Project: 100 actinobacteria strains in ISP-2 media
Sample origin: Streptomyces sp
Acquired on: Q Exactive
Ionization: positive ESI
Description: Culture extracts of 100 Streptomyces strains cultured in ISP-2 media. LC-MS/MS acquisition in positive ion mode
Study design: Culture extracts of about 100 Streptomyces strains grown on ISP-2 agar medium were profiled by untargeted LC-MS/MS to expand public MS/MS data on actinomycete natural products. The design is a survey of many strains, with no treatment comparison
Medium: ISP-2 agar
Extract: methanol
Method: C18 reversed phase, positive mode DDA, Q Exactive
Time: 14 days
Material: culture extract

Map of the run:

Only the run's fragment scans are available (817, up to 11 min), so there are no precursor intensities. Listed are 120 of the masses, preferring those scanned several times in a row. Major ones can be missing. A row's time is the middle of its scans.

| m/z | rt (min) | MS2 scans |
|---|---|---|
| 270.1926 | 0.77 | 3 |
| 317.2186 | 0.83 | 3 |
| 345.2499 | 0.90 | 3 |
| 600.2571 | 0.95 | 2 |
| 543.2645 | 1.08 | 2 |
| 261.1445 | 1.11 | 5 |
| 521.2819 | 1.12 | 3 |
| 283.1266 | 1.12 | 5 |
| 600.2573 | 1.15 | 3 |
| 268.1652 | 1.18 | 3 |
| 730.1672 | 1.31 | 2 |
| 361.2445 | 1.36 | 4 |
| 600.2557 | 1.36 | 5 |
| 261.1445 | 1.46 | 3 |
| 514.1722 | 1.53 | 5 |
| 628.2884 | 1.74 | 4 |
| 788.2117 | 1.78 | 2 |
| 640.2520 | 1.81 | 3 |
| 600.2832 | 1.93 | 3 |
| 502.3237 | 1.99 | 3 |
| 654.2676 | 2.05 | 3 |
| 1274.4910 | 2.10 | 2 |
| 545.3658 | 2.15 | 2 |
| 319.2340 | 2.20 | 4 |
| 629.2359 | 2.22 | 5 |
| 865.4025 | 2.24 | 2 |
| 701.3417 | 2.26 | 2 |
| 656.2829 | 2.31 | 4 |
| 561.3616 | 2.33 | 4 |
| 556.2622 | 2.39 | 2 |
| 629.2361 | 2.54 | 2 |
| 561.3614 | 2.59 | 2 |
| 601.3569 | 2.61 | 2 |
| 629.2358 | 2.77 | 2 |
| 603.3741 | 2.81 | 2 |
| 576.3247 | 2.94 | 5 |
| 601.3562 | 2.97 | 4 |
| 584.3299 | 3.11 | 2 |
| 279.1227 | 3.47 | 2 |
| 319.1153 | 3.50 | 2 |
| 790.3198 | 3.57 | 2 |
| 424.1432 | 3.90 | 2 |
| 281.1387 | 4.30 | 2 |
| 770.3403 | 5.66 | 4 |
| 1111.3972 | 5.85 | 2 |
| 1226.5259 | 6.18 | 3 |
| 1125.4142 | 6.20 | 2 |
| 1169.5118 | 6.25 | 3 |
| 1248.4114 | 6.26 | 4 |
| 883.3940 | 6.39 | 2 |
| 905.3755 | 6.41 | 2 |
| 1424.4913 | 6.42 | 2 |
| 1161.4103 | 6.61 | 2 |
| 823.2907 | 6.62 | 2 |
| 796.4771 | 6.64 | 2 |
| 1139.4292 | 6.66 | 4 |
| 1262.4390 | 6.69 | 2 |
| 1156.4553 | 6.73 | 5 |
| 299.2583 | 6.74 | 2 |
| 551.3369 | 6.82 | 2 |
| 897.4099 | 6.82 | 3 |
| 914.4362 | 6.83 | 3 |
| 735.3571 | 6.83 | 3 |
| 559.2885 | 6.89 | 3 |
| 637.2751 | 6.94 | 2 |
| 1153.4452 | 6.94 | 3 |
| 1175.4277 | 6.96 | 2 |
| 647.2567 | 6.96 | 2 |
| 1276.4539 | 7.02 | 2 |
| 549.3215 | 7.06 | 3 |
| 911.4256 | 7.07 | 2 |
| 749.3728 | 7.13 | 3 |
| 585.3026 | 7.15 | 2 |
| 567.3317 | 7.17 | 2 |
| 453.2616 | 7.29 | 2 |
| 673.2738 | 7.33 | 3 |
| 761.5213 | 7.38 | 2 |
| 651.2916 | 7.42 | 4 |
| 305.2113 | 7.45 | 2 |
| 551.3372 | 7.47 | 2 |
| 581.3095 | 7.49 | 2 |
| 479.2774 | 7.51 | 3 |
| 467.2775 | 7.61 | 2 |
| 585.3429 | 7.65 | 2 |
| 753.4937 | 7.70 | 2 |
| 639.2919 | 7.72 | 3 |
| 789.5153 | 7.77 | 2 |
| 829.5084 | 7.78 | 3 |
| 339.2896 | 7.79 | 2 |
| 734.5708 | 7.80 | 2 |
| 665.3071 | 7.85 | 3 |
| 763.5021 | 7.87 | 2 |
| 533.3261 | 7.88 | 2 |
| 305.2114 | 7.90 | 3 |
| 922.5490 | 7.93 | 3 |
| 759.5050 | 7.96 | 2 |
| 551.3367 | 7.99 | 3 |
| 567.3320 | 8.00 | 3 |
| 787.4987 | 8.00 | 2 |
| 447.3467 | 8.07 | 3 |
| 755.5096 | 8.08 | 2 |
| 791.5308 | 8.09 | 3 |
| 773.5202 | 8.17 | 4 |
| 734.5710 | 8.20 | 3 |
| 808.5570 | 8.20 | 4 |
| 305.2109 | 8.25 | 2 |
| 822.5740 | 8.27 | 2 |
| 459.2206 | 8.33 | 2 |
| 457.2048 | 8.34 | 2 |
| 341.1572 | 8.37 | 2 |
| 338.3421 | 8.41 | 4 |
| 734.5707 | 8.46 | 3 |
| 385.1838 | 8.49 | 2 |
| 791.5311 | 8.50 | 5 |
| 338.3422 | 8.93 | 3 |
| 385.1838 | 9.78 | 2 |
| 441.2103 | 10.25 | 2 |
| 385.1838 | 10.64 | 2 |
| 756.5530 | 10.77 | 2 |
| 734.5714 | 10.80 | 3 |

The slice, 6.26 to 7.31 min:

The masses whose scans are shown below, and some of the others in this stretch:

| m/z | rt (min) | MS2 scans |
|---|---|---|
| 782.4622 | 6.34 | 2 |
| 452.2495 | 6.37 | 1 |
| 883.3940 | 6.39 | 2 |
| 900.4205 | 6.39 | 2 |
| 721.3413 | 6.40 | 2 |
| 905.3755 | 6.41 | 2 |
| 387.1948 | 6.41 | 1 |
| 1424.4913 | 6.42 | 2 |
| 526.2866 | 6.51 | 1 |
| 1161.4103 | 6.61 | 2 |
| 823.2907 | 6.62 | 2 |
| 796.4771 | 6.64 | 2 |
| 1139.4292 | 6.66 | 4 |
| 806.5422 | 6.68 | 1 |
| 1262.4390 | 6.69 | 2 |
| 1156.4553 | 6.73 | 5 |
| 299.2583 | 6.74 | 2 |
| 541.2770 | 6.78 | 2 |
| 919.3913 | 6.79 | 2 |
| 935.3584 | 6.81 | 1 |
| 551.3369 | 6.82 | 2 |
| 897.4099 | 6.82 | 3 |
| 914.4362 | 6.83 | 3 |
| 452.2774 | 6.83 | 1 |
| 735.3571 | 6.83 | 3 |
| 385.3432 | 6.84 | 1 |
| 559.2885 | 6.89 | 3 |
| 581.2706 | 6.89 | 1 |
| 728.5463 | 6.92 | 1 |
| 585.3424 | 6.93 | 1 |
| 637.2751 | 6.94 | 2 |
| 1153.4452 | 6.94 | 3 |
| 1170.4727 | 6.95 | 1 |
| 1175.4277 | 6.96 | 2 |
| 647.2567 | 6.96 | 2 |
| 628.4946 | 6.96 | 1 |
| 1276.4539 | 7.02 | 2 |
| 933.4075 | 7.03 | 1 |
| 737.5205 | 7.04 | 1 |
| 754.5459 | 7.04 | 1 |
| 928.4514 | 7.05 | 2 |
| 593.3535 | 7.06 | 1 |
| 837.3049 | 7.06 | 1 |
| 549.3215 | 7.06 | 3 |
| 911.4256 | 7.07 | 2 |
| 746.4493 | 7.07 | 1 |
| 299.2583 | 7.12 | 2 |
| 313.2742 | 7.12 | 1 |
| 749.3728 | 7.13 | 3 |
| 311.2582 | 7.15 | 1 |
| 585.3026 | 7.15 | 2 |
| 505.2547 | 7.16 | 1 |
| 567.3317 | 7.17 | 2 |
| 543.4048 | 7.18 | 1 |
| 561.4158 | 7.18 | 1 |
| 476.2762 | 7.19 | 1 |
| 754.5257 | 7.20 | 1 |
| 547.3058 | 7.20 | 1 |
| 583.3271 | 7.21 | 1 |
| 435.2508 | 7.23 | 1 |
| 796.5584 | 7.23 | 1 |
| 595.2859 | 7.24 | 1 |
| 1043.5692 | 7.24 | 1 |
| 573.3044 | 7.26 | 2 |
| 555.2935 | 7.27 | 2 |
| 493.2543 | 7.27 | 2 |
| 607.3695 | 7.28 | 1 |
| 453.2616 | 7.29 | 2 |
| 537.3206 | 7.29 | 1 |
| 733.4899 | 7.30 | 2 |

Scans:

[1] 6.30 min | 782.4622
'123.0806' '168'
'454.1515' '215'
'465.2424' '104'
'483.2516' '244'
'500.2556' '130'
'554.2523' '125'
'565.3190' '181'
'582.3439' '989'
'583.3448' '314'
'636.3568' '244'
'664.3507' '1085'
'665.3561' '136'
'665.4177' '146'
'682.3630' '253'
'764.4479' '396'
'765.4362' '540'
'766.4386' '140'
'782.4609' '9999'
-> Neutral losses: NH3 to 765.4362.

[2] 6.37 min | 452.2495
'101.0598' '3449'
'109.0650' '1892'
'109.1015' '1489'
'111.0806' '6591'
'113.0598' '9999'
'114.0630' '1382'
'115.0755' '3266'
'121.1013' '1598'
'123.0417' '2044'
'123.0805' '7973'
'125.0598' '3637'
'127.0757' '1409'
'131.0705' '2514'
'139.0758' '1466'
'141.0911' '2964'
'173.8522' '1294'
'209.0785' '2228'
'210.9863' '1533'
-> Best ion formula, uncertain: C20H38NO10+. (p = 0.55).
Assigned peaks: 101.0598 C5H9O2+ | 109.0650 C7H9O+ | 109.1015 C8H13+ | 111.0806 C7H11O+ | 113.0598 C6H9O2+ | 115.0755 C6H11O2+ | 121.1013 C9H13+ | 125.0598 C7H9O2+ | 127.0757 C7H11O2+ | 131.0705 C6H11O3+ | 139.0758 C8H11O2+ | 141.0911 C8H13O2+

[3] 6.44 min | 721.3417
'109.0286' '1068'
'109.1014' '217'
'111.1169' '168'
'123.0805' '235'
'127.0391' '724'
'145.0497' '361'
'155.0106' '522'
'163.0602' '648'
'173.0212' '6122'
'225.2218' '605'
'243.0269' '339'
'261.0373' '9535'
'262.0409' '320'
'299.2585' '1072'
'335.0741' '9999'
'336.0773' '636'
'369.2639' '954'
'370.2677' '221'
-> Ranked ion formulas (unconfirmed): C35H54NaO14+ 0.11. By mass alone: 127.0391 C6H7O3+, 109.0286 C6H5O2+.

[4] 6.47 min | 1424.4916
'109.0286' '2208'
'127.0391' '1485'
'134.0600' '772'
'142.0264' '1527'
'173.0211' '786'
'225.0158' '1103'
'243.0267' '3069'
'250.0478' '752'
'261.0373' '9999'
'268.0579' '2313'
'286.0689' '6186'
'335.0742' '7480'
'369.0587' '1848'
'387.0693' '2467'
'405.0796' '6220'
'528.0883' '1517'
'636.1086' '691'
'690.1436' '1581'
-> By mass alone: 127.0391 C6H7O3+, 109.0286 C6H5O2+.

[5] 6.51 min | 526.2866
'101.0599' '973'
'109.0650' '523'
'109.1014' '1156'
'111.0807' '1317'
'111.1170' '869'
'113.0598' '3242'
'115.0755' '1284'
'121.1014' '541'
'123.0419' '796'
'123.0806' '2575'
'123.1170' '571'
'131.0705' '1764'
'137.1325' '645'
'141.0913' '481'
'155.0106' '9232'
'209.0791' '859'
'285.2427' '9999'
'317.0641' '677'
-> By mass alone: 137.1325 C10H17+, 131.0705 C6H11O3+, 123.1170 C9H15+, 121.1014 C9H13+, 115.0755 C6H11O2+, 113.0598 C6H9O2+, 111.1170 C8H15+, 111.0807 C7H11O+, 109.1014 C8H13+, 109.0650 C7H9O+, 101.0599 C5H9O2+.

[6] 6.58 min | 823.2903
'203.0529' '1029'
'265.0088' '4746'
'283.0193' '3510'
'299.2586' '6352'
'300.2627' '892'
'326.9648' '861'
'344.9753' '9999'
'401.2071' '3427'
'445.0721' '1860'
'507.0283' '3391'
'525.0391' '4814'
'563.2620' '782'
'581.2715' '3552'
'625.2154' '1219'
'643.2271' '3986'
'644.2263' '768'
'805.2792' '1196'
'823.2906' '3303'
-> Neutral losses: H2O to 805.2792, C6H12O6 to 643.2271.

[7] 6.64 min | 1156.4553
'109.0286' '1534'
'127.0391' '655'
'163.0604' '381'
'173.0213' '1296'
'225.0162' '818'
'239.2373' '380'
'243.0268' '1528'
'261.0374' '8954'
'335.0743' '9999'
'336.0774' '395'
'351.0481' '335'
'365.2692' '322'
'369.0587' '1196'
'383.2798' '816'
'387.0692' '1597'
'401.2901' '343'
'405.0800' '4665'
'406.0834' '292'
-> By mass alone: 127.0391 C6H7O3+, 109.0286 C6H5O2+.

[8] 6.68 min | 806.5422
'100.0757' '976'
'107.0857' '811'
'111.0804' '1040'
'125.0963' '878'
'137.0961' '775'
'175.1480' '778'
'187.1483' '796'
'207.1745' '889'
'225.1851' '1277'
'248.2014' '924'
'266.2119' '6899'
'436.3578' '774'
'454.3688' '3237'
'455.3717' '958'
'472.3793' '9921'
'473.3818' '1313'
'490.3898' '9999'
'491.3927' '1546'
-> Best ion formula, uncertain: C45H76NO11+. (p = 0.80).
Assigned peaks: 107.0857 C8H11+ | 111.0804 C7H11O+ | 125.0963 C8H13O+ | 137.0961 C9H13O+ | 175.1480 C13H19+ | 187.1483 C14H19+ | 207.1745 C14H23O+ | 225.1851 C14H25O2+ | 248.2014 C16H26NO+ | 266.2119 C16H28NO2+ | 436.3578 C30H46NO+ | 454.3688 C30H48NO2+ | 472.3793 C30H50NO3+ | 490.3898 C30H52NO4+

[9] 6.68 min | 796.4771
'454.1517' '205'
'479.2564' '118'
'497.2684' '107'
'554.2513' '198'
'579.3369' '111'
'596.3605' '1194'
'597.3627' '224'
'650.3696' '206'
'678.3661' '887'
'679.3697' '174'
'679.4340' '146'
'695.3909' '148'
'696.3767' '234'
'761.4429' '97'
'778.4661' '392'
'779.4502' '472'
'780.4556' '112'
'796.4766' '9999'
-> Neutral losses: NH3 to 779.4502, H2O to 778.4661.

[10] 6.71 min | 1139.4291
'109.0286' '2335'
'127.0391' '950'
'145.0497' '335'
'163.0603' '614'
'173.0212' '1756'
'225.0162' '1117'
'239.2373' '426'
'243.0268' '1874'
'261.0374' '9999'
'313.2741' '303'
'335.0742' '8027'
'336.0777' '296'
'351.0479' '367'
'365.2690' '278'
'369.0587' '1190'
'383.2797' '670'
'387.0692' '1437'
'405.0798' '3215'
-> By mass alone: 163.0603 C6H11O5+, 127.0391 C6H7O3+, 109.0286 C6H5O2+.

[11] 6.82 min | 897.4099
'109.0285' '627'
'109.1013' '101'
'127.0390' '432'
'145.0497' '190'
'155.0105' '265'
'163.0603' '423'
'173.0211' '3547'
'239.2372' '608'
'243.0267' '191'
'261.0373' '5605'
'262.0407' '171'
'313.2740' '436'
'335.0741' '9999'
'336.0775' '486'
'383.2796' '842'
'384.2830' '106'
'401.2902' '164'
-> Best ion formula, uncertain: C37H70O22P+. (p = 0.61).
Assigned peaks: 109.0285 C6H5O2+ | 127.0390 C6H7O3+ | 163.0603 C6H11O5+ | 173.0211 C3H10O6P+ | 239.2372 C16H31O+ | 261.0373 C6H14O9P+ | 313.2740 C19H37O3+ | 335.0741 C9H20O11P+ | 383.2796 C22H39O5+
Chance of each structure for C37H69O22P [M+H]+: LPIM2(16:0/0:0), CCCCCCCCCCCCCCCC(=O)OCC(O)COP(=O)(O)OC1C(OC2OC(CO)C(O)C(O)C2O)C(O)C(O)C(O)C1OC1OC(CO)C(O)C(O)C1O 0.37 | something else 0.63

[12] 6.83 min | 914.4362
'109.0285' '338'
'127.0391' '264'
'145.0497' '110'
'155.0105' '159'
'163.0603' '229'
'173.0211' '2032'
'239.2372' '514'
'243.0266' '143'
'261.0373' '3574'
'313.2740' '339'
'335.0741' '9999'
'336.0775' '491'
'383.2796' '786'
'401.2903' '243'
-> Best ion formula, uncertain: C37H73NO22P+. (p = 0.58).
Assigned peaks: 173.0211 C3H10O6P+ | 239.2372 C16H31O+ | 261.0373 C6H14O9P+ | 335.0741 C9H20O11P+ | 383.2796 C22H39O5+
Chance of each structure for C37H69O22P [M+NH4]+: LPIM2(16:0/0:0), CCCCCCCCCCCCCCCC(=O)OCC(O)COP(=O)(O)OC1C(OC2OC(CO)C(O)C(O)C2O)C(O)C(O)C(O)C1OC1OC(CO)C(O)C(O)C1O 0.19 | something else 0.81

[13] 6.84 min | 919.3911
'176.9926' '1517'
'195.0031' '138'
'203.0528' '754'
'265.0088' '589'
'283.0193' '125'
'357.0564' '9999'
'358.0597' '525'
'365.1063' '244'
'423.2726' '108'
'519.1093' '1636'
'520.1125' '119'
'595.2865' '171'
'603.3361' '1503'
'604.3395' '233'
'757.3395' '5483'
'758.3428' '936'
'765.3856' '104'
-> Best ion formula, uncertain: C37H69NaO22P+. (p = 0.69). Likely class: Glycerophospholipids.
Assigned peaks: 176.9926 C3H7NaO5P+ | 203.0528 C6H12NaO6+ | 265.0088 C6H11NaO8P+ | 519.1093 C15H29NaO16P+ | 757.3395 C31H59NaO17P+ (loss of C6H10O5)
Chance of each structure for C37H69O22P [M+Na]+: LPIM2(16:0/0:0), CCCCCCCCCCCCCCCC(=O)OCC(O)COP(=O)(O)OC1C(OC2OC(CO)C(O)C(O)C2O)C(O)C(O)C(O)C1OC1OC(CO)C(O)C(O)C1O 0.25 | something else 0.75

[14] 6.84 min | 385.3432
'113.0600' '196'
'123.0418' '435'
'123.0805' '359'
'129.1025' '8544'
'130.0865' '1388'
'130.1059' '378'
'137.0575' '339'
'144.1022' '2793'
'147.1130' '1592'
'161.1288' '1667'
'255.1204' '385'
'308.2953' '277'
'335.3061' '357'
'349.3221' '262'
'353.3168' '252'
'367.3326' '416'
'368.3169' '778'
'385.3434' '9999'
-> Tentatively Lys-C16:0, CCCCCCCCCCCCCCCC(=O)NC(CCCCN)C(=O)O or a related isomer (C22H44N2O3, [M+H]+). (p = 0.69).
Assigned peaks: 129.1025 C6H13N2O+ | 130.0865 C6H12NO2+ | 144.1022 C7H14NO2+ | 147.1130 C6H15N2O2+ | 161.1288 C7H17N2O2+ | 335.3061 C21H39N2O+ | 367.3326 C22H43N2O2+ (loss of H2O) | 368.3169 C22H42NO3+ (loss of NH3) | 385.3434 C22H45N2O3+ precursor
Chance of each structure for C22H44N2O3 [M+H]+: Lys-C16:0, CCCCCCCCCCCCCCCC(=O)NC(CCCCN)C(=O)O 0.19 | something else 0.81

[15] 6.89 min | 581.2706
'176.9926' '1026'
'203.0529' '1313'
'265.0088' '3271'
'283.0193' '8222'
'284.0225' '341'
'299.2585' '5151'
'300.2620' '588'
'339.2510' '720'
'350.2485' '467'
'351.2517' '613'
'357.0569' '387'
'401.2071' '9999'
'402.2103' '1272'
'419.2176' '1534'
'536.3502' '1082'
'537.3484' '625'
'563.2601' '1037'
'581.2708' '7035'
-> Probably LPI 15:0, C24H47O12P, as [M+Na]+. (p = 0.74).
Assigned peaks: 176.9926 C3H7NaO5P+ | 203.0529 C6H12NaO6+ | 265.0088 C6H11NaO8P+ | 283.0193 C6H13NaO9P+ | 299.2585 C18H35O3+ | 339.2510 C18H36NaO4+ | 351.2517 C19H36NaO4+ | 401.2071 C18H35NaO6P+ (loss of C6H12O6) | 419.2176 C18H37NaO7P+ (loss of C6H10O5) | 563.2601 C24H45NaO11P+ (loss of H2O) | 581.2708 C24H47NaO12P+ precursor

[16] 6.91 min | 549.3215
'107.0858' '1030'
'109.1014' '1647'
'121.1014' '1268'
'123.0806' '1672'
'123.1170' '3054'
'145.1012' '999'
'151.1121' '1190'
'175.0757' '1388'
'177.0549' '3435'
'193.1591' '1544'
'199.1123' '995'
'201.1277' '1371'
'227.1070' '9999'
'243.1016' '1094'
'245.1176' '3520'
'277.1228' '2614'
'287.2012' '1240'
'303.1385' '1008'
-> Ion C34H45O6+, likely [M+H]+ of C34H44O6; structure open. (p = 0.81).
Assigned peaks: 107.0858 C8H11+ | 109.1014 C8H13+ | 121.1014 C9H13+ | 123.1170 C9H15+ | 145.1012 C11H13+ | 151.1121 C10H15O+ | 175.0757 C11H11O2+ | 177.0549 C10H9O3+ | 193.1591 C13H21O+ | 199.1123 C14H15O+ | 201.1277 C14H17O+ | 227.1070 C15H15O2+ | 243.1016 C15H15O3+ | 245.1176 C15H17O3+ | 277.1228 C19H17O2+ | 287.2012 C19H27O2+ | 303.1385 C21H19O2+

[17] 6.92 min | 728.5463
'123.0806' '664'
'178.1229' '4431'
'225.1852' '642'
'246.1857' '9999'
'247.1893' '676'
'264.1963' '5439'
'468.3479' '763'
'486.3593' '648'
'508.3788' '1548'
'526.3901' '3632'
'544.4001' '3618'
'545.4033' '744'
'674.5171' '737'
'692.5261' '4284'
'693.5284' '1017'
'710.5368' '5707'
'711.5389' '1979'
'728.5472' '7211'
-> Best ion formula, uncertain: C44H74NO7+. (p = 0.86).
Assigned peaks: 178.1229 C11H16NO+ | 225.1852 C14H25O2+ | 246.1857 C16H24NO+ | 264.1963 C16H26NO2+ | 468.3479 C30H46NO3+ | 486.3593 C30H48NO4+ | 508.3788 C33H50NO3+ | 526.3901 C33H52NO4+ | 544.4001 C33H54NO5+ (loss of C11H20O2) | 674.5171 C44H68NO4+ (loss of 3 H2O) | 692.5261 C44H70NO5+ (loss of 2 H2O) | 710.5368 C44H72NO6+ (loss of H2O) | 728.5472 C44H74NO7+ precursor

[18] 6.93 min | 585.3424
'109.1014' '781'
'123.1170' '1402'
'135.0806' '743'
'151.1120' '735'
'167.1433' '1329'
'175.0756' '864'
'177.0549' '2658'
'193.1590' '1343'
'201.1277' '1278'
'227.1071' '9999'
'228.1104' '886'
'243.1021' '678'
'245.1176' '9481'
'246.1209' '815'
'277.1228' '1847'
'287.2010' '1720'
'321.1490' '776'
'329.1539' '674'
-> Best ion formula, uncertain: C34H49O8+. (p = 0.83).
Assigned peaks: 109.1014 C8H13+ | 123.1170 C9H15+ | 135.0806 C9H11O+ | 151.1120 C10H15O+ | 167.1433 C11H19O+ | 175.0756 C11H11O2+ | 177.0549 C10H9O3+ | 193.1590 C13H21O+ | 201.1277 C14H17O+ | 227.1071 C15H15O2+ | 243.1021 C15H15O3+ | 245.1176 C15H17O3+ | 277.1228 C19H17O2+ | 287.2010 C19H27O2+ | 321.1490 C21H21O3+

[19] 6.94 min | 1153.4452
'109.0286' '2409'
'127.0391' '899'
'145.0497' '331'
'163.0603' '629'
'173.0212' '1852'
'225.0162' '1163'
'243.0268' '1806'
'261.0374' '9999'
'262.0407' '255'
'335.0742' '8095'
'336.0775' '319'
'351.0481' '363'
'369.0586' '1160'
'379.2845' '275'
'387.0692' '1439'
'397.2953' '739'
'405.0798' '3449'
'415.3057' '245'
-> By mass alone: 163.0603 C6H11O5+, 127.0391 C6H7O3+, 109.0286 C6H5O2+.

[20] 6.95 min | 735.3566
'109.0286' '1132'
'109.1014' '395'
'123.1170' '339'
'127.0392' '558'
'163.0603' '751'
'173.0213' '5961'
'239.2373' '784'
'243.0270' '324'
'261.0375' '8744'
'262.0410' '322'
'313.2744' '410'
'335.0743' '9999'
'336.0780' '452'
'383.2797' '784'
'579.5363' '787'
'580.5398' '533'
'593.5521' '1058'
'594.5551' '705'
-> Tentatively LPIM1(16:0/0:0), CCCCCCCCCCCCCCCC(=O)OCC(O)COP(=O)(O)OC1C(O)C(O)C(O)C(O)C1OC1OC(CO)C(O)C(O)C1O or a related isomer (C31H59O17P, [M+H]+). (p = 0.52).
Assigned peaks: 109.0286 C6H5O2+ | 127.0392 C6H7O3+ | 163.0603 C6H11O5+ | 173.0213 C3H10O6P+ | 239.2373 C16H31O+ | 261.0375 C6H14O9P+ | 313.2744 C19H37O3+ | 335.0743 C9H20O11P+ | 383.2797 C22H39O5+

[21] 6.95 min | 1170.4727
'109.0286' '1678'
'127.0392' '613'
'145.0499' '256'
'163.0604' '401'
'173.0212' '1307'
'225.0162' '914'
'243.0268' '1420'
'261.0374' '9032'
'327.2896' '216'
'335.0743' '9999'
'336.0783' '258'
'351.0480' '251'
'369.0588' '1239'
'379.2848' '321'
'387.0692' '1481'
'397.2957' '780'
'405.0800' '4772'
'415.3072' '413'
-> By mass alone: 127.0392 C6H7O3+, 109.0286 C6H5O2+.

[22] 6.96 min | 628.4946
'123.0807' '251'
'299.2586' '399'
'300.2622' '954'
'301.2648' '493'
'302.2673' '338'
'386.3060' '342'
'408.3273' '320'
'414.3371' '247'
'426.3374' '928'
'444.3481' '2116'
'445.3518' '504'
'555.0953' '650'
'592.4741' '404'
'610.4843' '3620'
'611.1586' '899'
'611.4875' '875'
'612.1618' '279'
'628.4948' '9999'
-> Best ion formula, uncertain: C39H66NO5+. (p = 0.88).
Assigned peaks: 299.2586 C18H35O3+ | 386.3060 C25H40NO2+ | 408.3273 C28H42NO+ | 414.3371 C27H44NO2+ | 426.3374 C28H44NO2+ | 444.3481 C28H46NO3+ (loss of C11H20O2) | 592.4741 C39H62NO3+ (loss of 2 H2O) | 610.4843 C39H64NO4+ (loss of H2O) | 628.4948 C39H66NO5+ precursor

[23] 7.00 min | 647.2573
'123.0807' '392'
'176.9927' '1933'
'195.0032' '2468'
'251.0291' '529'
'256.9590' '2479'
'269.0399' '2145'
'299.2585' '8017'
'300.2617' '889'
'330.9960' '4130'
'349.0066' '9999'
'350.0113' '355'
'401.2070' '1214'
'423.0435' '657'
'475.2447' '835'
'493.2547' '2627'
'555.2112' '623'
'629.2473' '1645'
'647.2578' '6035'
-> Ion C24H50NaO14P2+, likely [M+Na]+ of C24H50O14P2; structure open. (p = 0.79).
Assigned peaks: 176.9927 C3H7NaO5P+ | 195.0032 C3H9NaO6P+ | 251.0291 C6H13NaO7P+ | 256.9590 C3H8NaO8P2+ | 299.2585 C18H35O3+ | 401.2070 C18H35NaO6P+ | 423.0435 C9H22NaO13P2+ | 629.2473 C24H48NaO13P2+ (loss of H2O) | 647.2578 C24H50NaO14P2+ precursor
Chance of each structure for C24H50O14P2 [M+Na]+: CCC(C)CCCCCCCCCCC(=O)OCC(O)COP(=O)(O)OCC(O)COP(=O)(O)OCC(O)CO (in silico) 0.07 | CCCCCCCCCCCCCCC(=O)OCC(O)COP(=O)(O)OCC(O)COP(=O)(O)OCC(O)CO (in silico) 0.03 | something else 0.90

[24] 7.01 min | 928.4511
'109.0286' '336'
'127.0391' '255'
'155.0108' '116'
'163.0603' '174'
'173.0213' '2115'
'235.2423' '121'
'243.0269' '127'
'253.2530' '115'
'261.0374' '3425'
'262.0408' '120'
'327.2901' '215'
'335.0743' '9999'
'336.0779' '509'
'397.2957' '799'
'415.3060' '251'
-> Best ion formula, uncertain: C38H75NO22P+. (p = 0.68).
Assigned peaks: 173.0213 C3H10O6P+ | 261.0374 C6H14O9P+ | 335.0743 C9H20O11P+ | 397.2957 C23H41O5+
Chance of each structure for C38H71O22P [M+NH4]+: LPIM2(17:0/0:0), CCCCCCCCCCCCCCCCC(=O)OCC(O)COP(=O)(O)OC1C(OC2OC(CO)C(O)C(O)C2O)C(O)C(O)C(O)C1OC1OC(CO)C(O)C(O)C1O 0.48 | something else 0.52

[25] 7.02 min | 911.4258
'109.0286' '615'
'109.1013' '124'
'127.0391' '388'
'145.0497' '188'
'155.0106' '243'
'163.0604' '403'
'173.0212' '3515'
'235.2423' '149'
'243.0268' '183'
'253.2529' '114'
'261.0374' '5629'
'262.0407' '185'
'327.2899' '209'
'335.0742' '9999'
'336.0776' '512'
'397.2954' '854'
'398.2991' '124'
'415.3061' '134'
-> Best ion formula, uncertain: C38H72O22P+. (p = 0.68).
Assigned peaks: 109.0286 C6H5O2+ | 163.0604 C6H11O5+ | 173.0212 C3H10O6P+ | 261.0374 C6H14O9P+ | 335.0742 C9H20O11P+ | 397.2954 C23H41O5+
Chance of each structure for C38H71O22P [M+H]+: LPIM2(17:0/0:0), CCCCCCCCCCCCCCCCC(=O)OCC(O)COP(=O)(O)OC1C(OC2OC(CO)C(O)C(O)C2O)C(O)C(O)C(O)C1OC1OC(CO)C(O)C(O)C1O 0.44 | something else 0.56

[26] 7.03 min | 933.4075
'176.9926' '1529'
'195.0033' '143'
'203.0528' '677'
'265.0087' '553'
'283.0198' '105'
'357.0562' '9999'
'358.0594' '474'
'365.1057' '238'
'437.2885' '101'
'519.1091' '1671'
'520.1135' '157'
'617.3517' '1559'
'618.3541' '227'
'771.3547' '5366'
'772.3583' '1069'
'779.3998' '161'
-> Best ion formula, uncertain: C38H71NaO22P+. (p = 0.54).
Assigned peaks: 176.9926 C3H7NaO5P+ | 203.0528 C6H12NaO6+ | 265.0087 C6H11NaO8P+ | 519.1091 C15H29NaO16P+ | 771.3547 C32H61NaO17P+ (loss of C6H10O5)

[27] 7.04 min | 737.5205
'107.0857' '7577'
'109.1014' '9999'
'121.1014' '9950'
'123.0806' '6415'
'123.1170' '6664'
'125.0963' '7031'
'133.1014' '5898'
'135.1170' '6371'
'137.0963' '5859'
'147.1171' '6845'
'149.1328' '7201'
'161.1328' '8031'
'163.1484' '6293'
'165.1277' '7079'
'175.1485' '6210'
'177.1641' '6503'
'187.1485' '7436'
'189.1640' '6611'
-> The ion is C42H73O10+. (p = 0.96).
Assigned peaks: 107.0857 C8H11+ | 109.1014 C8H13+ | 121.1014 C9H13+ | 123.1170 C9H15+ | 125.0963 C8H13O+ | 133.1014 C10H13+ | 135.1170 C10H15+ | 137.0963 C9H13O+ | 147.1171 C11H15+ | 149.1328 C11H17+ | 161.1328 C12H17+ | 163.1484 C12H19+ | 165.1277 C11H17O+ | 175.1485 C13H19+ | 177.1641 C13H21+ | 187.1485 C14H19+ | 189.1640 C14H21+

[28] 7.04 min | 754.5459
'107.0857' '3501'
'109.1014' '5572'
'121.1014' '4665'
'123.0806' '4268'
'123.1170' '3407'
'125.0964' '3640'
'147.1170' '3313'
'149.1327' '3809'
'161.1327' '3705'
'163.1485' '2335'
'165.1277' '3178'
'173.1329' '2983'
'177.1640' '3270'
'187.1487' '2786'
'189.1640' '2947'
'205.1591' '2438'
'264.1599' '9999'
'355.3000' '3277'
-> Best ion formula, uncertain: C42H76NO10+. (p = 0.56).
Assigned peaks: 107.0857 C8H11+ | 109.1014 C8H13+ | 121.1014 C9H13+ | 123.1170 C9H15+ | 125.0964 C8H13O+ | 147.1170 C11H15+ | 149.1327 C11H17+ | 161.1327 C12H17+ | 163.1485 C12H19+ | 165.1277 C11H17O+ | 173.1329 C13H17+ | 177.1640 C13H21+ | 187.1487 C14H19+ | 189.1640 C14H21+ | 205.1591 C14H21O+ | 264.1599 C15H22NO3+ | 355.3000 C25H39O+

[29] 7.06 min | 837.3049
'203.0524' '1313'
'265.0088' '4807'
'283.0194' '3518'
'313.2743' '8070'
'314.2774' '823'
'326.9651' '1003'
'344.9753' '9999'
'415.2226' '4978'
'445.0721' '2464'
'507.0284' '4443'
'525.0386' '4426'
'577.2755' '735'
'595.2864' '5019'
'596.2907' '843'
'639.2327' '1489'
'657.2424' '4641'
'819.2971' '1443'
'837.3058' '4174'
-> Neutral losses: H2O to 819.2971, C6H12O6 to 657.2424.

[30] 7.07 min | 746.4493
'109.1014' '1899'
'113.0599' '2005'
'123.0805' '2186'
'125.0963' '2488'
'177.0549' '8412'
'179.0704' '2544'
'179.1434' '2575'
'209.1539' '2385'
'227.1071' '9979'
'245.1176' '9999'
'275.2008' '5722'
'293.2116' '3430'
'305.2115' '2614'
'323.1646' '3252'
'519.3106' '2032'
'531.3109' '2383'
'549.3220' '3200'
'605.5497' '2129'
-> By mass alone: 125.0963 C8H13O+, 113.0599 C6H9O2+, 109.1014 C8H13+.

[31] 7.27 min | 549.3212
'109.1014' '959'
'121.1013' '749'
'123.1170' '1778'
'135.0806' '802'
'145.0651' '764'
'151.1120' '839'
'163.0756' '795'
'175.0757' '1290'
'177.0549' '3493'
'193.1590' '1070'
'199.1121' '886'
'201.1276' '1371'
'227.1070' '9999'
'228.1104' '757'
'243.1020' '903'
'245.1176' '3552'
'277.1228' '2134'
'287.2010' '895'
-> Ion C34H45O6+, likely [M+H]+ of C34H44O6; structure open. (p = 0.81).
Assigned peaks: 109.1014 C8H13+ | 121.1013 C9H13+ | 123.1170 C9H15+ | 135.0806 C9H11O+ | 145.0651 C10H9O+ | 151.1120 C10H15O+ | 163.0756 C10H11O2+ | 175.0757 C11H11O2+ | 177.0549 C10H9O3+ | 193.1590 C13H21O+ | 199.1121 C14H15O+ | 201.1276 C14H17O+ | 227.1070 C15H15O2+ | 243.1020 C15H15O3+ | 245.1176 C15H17O3+ | 277.1228 C19H17O2+ | 287.2010 C19H27O2+

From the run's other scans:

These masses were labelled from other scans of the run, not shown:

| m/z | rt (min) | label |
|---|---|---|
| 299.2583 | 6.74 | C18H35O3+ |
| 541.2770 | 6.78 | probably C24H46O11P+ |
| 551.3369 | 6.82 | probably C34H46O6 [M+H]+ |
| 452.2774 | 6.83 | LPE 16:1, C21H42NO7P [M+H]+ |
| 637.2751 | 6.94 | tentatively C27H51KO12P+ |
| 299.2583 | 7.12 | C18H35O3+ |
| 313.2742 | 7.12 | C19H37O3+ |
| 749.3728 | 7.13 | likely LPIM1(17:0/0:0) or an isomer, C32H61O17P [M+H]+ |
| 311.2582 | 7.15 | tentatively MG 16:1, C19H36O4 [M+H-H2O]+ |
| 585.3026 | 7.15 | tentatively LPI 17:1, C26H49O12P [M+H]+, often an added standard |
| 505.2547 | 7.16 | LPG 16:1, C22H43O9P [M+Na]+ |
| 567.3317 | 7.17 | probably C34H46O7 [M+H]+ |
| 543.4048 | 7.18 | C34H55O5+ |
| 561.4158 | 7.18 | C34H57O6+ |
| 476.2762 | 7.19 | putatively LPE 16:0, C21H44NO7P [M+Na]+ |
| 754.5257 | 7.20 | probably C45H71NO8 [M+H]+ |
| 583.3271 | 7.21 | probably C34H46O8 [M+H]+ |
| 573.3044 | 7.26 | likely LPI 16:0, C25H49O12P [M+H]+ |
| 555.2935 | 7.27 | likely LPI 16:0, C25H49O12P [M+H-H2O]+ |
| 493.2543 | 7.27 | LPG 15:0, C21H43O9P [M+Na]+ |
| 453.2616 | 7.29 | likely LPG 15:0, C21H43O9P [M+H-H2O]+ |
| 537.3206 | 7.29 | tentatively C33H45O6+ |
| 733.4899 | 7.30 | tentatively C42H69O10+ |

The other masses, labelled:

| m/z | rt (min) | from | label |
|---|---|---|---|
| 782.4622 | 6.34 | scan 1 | unlabelled |
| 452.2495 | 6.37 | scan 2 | tentatively C20H38NO10+ |
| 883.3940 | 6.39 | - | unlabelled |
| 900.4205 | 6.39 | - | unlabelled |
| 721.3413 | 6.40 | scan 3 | unlabelled |
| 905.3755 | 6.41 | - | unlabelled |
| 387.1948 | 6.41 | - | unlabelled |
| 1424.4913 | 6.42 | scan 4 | unlabelled |
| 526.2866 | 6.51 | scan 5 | unlabelled |
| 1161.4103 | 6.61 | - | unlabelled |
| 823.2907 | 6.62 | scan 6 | unlabelled |
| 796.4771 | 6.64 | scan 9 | unlabelled |
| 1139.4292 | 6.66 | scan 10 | unlabelled |
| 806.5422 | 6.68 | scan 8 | tentatively C45H76NO11+ |
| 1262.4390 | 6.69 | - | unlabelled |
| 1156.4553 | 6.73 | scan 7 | unlabelled |
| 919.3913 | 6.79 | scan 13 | tentatively C37H69NaO22P+ |
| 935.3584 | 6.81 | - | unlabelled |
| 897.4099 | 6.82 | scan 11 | tentatively C37H70O22P+ |
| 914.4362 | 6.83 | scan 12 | tentatively C37H73NO22P+ |
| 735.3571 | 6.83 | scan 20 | tentatively LPIM1(16:0/0:0) or an isomer, C31H59O17P [M+H]+ |
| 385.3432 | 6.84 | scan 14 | tentatively Lys-C16:0 or an isomer, C22H44N2O3 [M+H]+ |
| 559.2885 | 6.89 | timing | probably [M+H]+ of the molecule that gives 581.2706 (likely LPI 15:0) |
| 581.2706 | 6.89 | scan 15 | likely LPI 15:0, C24H47O12P [M+Na]+ |
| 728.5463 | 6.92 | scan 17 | tentatively C44H74NO7+ |
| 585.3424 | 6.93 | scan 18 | tentatively C34H49O8+ |
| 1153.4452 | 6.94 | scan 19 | unlabelled |
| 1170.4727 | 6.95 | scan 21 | unlabelled |
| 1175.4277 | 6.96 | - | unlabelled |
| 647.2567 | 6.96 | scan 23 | probably C24H50O14P2 [M+Na]+ |
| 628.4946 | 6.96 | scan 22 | tentatively C39H66NO5+ |
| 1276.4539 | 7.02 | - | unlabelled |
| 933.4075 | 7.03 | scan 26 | tentatively C38H71NaO22P+ |
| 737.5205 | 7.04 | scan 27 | C42H73O10+ |
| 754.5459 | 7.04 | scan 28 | tentatively C42H76NO10+ |
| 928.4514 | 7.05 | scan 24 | tentatively C38H75NO22P+ |
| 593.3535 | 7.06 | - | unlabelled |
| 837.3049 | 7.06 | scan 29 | unlabelled |
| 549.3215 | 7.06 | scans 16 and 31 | probably C34H44O6 [M+H]+ |
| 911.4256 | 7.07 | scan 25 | tentatively C38H72O22P+ |
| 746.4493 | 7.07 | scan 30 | unlabelled |
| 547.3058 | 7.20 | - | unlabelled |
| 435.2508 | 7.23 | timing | probably [M+H-2H2O]+ of the molecule that gives 453.2616 (likely LPG 15:0) |
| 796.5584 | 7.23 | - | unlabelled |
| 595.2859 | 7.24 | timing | probably [M+Na]+ of the molecule that gives 573.3044 (likely LPI 16:0) |
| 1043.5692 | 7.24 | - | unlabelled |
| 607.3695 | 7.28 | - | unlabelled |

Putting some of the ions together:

- At 6.89 min, 2 masses probably come from one molecule, likely LPI 15:0 (C24H47O12P): 581.2706 [M+Na]+ and 559.2885 [M+H]+.
- At 7.26 min, 2 masses probably come from one molecule, likely LPI 16:0 (C25H49O12P): 573.3044 [M+H]+ and 595.2859 [M+Na]+.
- At 7.29 min, 2 masses probably come from one molecule, likely LPG 15:0 (C21H43O9P): 453.2616 [M+H-H2O]+ and 435.2508 [M+H-2H2O]+.